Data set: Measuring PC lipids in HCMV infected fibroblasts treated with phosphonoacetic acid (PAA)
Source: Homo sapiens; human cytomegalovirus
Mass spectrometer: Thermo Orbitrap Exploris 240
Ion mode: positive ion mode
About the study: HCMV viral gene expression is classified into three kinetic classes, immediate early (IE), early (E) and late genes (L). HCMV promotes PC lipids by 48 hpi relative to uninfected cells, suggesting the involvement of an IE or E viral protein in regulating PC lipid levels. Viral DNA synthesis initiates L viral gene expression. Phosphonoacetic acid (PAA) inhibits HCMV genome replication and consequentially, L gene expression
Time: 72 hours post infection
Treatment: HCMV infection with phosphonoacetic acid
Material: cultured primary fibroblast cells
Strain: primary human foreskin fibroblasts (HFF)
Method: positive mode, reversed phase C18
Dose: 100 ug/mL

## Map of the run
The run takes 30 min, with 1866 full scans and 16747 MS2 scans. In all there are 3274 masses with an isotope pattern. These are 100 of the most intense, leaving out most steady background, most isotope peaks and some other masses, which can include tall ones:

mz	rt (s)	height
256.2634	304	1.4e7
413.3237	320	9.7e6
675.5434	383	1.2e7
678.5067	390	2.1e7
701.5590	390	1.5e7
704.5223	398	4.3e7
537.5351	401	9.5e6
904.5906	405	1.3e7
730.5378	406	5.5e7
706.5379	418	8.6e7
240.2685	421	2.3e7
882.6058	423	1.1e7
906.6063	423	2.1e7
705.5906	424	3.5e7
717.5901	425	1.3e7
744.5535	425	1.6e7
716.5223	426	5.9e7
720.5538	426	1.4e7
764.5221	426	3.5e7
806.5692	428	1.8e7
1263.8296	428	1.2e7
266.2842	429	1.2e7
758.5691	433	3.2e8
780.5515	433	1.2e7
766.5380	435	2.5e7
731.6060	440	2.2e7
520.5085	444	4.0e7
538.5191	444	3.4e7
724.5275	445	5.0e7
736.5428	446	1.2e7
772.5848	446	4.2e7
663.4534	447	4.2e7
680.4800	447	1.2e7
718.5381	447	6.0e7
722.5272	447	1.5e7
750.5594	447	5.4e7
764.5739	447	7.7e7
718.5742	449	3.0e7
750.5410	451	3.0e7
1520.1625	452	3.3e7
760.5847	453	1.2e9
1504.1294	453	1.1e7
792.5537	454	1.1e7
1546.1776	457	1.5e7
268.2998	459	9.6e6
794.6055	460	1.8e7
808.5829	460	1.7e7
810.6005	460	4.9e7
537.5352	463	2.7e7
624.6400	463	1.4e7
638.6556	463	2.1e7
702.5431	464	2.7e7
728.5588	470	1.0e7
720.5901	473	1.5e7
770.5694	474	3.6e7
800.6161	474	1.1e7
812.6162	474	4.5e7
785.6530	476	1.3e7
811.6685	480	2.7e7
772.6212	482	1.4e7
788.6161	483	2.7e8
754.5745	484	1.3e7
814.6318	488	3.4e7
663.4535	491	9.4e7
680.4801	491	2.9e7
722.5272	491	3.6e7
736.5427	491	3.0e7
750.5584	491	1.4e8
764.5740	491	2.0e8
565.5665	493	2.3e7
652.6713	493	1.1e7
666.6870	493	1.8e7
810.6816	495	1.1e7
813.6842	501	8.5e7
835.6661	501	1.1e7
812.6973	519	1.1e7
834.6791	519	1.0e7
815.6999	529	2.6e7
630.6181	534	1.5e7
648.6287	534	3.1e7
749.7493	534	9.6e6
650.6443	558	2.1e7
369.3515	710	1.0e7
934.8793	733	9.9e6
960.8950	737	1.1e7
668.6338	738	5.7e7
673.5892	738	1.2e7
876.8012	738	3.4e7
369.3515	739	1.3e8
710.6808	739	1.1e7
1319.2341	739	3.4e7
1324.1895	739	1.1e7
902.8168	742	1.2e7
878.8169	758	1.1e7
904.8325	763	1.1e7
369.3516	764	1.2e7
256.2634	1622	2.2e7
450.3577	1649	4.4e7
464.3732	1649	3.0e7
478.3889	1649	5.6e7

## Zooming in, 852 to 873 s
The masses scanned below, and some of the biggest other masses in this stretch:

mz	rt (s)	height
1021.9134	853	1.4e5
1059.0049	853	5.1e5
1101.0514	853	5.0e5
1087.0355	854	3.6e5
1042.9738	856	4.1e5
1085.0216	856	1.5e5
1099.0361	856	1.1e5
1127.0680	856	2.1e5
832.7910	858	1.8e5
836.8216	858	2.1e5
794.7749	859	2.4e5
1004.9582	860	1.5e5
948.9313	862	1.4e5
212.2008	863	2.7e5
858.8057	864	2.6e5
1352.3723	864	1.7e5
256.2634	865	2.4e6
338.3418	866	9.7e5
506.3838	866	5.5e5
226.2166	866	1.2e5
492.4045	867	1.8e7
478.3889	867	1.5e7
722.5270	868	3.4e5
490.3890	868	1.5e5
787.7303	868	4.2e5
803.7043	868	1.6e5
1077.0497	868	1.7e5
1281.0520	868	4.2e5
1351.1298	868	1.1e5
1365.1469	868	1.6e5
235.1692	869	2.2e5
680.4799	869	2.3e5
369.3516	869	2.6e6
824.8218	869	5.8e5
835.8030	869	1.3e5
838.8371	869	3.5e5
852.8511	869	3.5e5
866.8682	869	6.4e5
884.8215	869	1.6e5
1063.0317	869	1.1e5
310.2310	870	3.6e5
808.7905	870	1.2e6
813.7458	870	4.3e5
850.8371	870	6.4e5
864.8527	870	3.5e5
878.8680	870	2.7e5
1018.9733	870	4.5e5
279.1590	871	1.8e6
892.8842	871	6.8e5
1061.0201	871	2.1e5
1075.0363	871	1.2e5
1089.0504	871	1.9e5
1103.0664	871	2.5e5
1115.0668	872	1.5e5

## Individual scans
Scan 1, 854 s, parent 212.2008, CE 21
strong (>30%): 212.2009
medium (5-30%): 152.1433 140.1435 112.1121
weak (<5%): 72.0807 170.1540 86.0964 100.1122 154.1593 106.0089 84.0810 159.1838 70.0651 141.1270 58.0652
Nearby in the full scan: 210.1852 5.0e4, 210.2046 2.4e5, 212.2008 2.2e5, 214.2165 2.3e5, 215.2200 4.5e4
Ion formula C13H26NO+; adduct and structure open. (p = 0.99)

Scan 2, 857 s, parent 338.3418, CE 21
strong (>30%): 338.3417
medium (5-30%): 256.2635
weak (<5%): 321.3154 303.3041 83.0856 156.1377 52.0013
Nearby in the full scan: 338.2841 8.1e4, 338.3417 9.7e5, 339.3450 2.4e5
Precursor loses NH3 to 321.3154, H2O + NH3 to 303.3041. C22H44NO+; most likely C22H43NO as [M+H]+. No structure assigned. (p = 0.75).
Possible structures for C22H43NO [M+H]+ (probability): N-cyclohexylhexadecanamide, CCCCCCCCCCCCCCCC(=O)NC1CCCCC1 11%; other 89%

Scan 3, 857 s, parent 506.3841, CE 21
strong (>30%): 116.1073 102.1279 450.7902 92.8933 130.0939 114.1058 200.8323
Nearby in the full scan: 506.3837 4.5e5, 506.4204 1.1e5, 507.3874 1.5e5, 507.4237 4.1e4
Ion formula C30H52NO5+; adduct and structure open. Much of the strong signal is not assigned to this ion.

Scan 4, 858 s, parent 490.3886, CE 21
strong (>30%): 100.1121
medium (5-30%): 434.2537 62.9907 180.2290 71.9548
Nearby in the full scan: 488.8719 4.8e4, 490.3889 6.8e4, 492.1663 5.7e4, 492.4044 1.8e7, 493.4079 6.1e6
Best ion formula, uncertain: C30H52NO4+. (p = 0.62)

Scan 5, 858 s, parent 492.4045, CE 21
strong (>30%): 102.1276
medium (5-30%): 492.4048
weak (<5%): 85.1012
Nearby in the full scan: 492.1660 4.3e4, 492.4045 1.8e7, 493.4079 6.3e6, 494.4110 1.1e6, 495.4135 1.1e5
Best ion formula, uncertain: C30H54NO4+. (p = 0.52)

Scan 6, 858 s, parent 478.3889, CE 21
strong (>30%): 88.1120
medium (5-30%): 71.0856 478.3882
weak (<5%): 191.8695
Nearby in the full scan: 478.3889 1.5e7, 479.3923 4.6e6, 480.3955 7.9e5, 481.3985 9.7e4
Best ion formula, uncertain: C29H52NO4+. A better scan would help confirm this. (p = 0.84)

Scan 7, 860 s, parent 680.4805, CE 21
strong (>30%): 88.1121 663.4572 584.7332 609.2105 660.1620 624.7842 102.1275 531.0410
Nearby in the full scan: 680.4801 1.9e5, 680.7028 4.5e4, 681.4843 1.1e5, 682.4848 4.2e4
Ion formula C42H67NO4P+; adduct and structure open. Another ion of the same compound would help confirm this.

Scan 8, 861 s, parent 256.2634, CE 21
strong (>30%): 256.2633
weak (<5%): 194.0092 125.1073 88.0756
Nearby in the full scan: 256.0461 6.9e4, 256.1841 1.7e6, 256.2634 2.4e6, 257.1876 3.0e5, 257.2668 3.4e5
Ion formula C16H34NO+; adduct and structure open. May be an in-source fragment.

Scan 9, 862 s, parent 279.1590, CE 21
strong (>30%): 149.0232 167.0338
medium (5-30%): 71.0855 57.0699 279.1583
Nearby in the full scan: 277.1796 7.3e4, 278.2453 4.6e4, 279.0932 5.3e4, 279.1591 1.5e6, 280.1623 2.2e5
Tentatively MEHP, CCCCC(CC)COC(=O)c1ccccc1C(=O)O (C16H22O4, [M+H]+). (p = 0.67). Class: Benzene and substituted derivatives.
Possible structures for C16H22O4 [M+H]+ (probability): MEHP, CCCCC(CC)COC(=O)c1ccccc1C(=O)O 67%; Octyl hydrogen phthalate, CCCCCCCCOC(=O)c1ccccc1C(=O)O 4%; other 29%

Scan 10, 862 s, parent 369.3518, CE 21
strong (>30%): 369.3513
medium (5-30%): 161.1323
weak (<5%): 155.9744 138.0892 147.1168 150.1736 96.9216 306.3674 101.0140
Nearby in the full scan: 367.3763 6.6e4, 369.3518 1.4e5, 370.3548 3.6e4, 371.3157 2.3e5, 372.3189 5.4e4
Ion formula C27H45+; adduct and structure open. A better scan would help confirm this.

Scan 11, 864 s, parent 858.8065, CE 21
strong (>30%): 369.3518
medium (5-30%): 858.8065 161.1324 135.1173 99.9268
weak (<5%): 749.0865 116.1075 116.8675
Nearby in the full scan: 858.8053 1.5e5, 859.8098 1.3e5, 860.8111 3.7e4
Fragment formulas: 369.3518 C27H45+, 161.1324 C12H17+, 135.1173 C10H15+. Tentatively the lipid CE 32:4 (C59H100O2, [M+NH4]+). (p = 0.63)

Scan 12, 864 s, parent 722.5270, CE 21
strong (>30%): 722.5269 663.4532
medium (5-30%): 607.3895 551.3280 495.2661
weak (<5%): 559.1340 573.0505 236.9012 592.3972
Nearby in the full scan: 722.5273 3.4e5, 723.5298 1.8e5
Precursor loses C3H9N to 663.4532. Candidate ion formulas, none certain: C45H73NO4P+ 0.38. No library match.

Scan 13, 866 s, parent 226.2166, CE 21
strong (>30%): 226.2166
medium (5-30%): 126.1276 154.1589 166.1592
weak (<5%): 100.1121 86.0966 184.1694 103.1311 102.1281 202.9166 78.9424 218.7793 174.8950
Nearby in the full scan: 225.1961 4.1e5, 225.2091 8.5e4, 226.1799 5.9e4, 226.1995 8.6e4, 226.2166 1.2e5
Best ion formula, uncertain: C14H28NO+. (p = 0.84) The spectrum may be mixed.

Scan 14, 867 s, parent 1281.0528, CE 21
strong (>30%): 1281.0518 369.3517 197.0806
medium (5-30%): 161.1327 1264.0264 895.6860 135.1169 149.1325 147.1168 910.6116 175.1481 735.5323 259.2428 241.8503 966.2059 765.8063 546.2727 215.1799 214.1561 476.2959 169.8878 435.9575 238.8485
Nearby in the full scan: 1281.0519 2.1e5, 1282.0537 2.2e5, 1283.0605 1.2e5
Precursor loses NH3 to 1264.0264. Formula: undetermined. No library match.

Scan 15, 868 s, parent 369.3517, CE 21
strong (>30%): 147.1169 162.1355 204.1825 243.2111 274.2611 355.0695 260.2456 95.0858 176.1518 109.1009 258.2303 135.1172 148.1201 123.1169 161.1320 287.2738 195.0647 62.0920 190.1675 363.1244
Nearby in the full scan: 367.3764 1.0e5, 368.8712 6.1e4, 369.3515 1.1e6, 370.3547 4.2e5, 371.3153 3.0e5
Ion formula C27H45+; adduct and structure open. A better scan would help confirm this. Much of the strong signal is not assigned to this ion.

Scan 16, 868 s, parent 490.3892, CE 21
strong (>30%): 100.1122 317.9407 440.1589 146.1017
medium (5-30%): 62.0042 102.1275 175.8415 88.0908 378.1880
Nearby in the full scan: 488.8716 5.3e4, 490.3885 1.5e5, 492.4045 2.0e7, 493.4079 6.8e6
Fragments: 102.1275 C6H16N+, 100.1122 C6H14N+. Best ion formula, uncertain: C30H52NO4+. Much of the strong signal is not assigned to this ion.

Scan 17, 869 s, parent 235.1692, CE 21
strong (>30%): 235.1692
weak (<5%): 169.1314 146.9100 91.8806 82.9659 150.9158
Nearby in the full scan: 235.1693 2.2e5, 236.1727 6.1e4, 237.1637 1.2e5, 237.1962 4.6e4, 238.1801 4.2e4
Best ion formula, uncertain: C15H23O2+. A better scan would help confirm this.

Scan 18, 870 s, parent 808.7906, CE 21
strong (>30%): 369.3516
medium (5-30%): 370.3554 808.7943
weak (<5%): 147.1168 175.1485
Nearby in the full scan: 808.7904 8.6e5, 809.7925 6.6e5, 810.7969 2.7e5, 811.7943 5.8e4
Tentatively the lipid CE 28:1 (C55H98O2, [M+NH4]+). (p = 0.63)

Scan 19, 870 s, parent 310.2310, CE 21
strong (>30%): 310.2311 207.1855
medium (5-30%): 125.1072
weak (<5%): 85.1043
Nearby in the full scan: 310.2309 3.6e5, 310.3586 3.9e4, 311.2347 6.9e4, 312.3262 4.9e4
Assigned product ions: 207.1855 C13H23N2+, 125.1072 C7H13N2+. Tentatively N,N'-dicyclohexylthiomorpholine-4-carboximidamide, C1CCC(N=C(NC2CCCCC2)N2CCSCC2)CC1 (C17H31N3S, [M+H]+). (p = 0.56).
Possible structures for C17H31N3S [M+H]+ (probability): N,N'-dicyclohexylthiomorpholine-4-carboximidamide, C1CCC(N=C(NC2CCCCC2)N2CCSCC2)CC1 56%; other 44%

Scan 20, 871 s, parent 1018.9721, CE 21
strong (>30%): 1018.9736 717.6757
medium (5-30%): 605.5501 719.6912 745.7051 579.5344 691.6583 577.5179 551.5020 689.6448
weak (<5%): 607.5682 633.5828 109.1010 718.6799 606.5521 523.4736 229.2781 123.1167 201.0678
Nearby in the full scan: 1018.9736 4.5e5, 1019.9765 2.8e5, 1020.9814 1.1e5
triacylglycerol; TG 62:1; C65H124O6; [M+NH4]+. Sum composition; the individual chains are not resolved.

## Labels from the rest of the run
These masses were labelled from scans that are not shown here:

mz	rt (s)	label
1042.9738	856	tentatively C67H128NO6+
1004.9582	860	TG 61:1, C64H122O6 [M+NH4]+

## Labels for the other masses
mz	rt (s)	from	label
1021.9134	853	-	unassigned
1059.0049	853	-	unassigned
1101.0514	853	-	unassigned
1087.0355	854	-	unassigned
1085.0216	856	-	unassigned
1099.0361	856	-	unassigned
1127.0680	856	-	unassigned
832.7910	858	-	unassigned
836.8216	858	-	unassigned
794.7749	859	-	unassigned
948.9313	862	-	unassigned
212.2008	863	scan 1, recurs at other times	C13H26NO+ (perhaps background, or a peak's tail)
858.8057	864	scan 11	tentatively CE 32:4, C59H100O2 [M+NH4]+
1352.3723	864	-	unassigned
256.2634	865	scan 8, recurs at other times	probably C16H34NO+ (perhaps background, or a peak's tail)
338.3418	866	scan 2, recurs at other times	probably C22H43NO [M+H]+ (perhaps background, or a peak's tail)
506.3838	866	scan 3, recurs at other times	probably C30H52NO5+ (the spectrum may be mixed) (perhaps background, or a peak's tail)
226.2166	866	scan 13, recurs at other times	tentatively C14H28NO+ (the spectrum may be mixed) (perhaps background, or a peak's tail)
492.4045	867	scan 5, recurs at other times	tentatively C30H54NO4+ (perhaps background, or a peak's tail)
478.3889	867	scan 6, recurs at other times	tentatively C29H52NO4+ (perhaps background, or a peak's tail)
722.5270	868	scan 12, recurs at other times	unassigned (perhaps background, or a peak's tail)
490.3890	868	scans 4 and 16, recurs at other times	tentatively C30H52NO4+ (perhaps background, or a peak's tail)
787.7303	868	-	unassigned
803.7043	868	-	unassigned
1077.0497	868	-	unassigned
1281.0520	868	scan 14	unassigned
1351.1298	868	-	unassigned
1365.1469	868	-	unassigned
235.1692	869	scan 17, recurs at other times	tentatively C15H23O2+ (perhaps background, or a peak's tail)
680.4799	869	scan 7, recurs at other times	probably C42H67NO4P+ (perhaps background, or a peak's tail)
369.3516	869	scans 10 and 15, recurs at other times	probably C27H45+ (perhaps background, or a peak's tail)
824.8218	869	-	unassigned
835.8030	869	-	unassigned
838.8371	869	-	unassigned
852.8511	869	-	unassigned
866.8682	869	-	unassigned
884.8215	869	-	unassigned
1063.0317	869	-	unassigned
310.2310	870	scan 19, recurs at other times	tentatively N,N'-dicyclohexylthiomorpholine-4-carboximidamide, C17H31N3S [M+H]+ (perhaps background, or a peak's tail)
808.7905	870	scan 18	tentatively CE 28:1, C55H98O2 [M+NH4]+
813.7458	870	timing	probably [M+Na]+ of the molecule that gives 808.7905 (tentatively CE 28:1)
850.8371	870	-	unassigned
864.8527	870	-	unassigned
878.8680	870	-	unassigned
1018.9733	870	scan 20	TG 62:1, C65H124O6 [M+NH4]+
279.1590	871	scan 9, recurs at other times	tentatively MEHP, C16H22O4 [M+H]+, usually a lab contaminant (perhaps background, or a peak's tail)
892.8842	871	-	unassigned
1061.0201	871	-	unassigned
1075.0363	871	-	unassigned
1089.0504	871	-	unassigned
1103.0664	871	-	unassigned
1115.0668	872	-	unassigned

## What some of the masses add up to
- At 870 s, 2 masses probably come from one molecule, tentatively CE 28:1 (C55H98O2): 808.7905 [M+NH4]+ and 813.7458 [M+Na]+.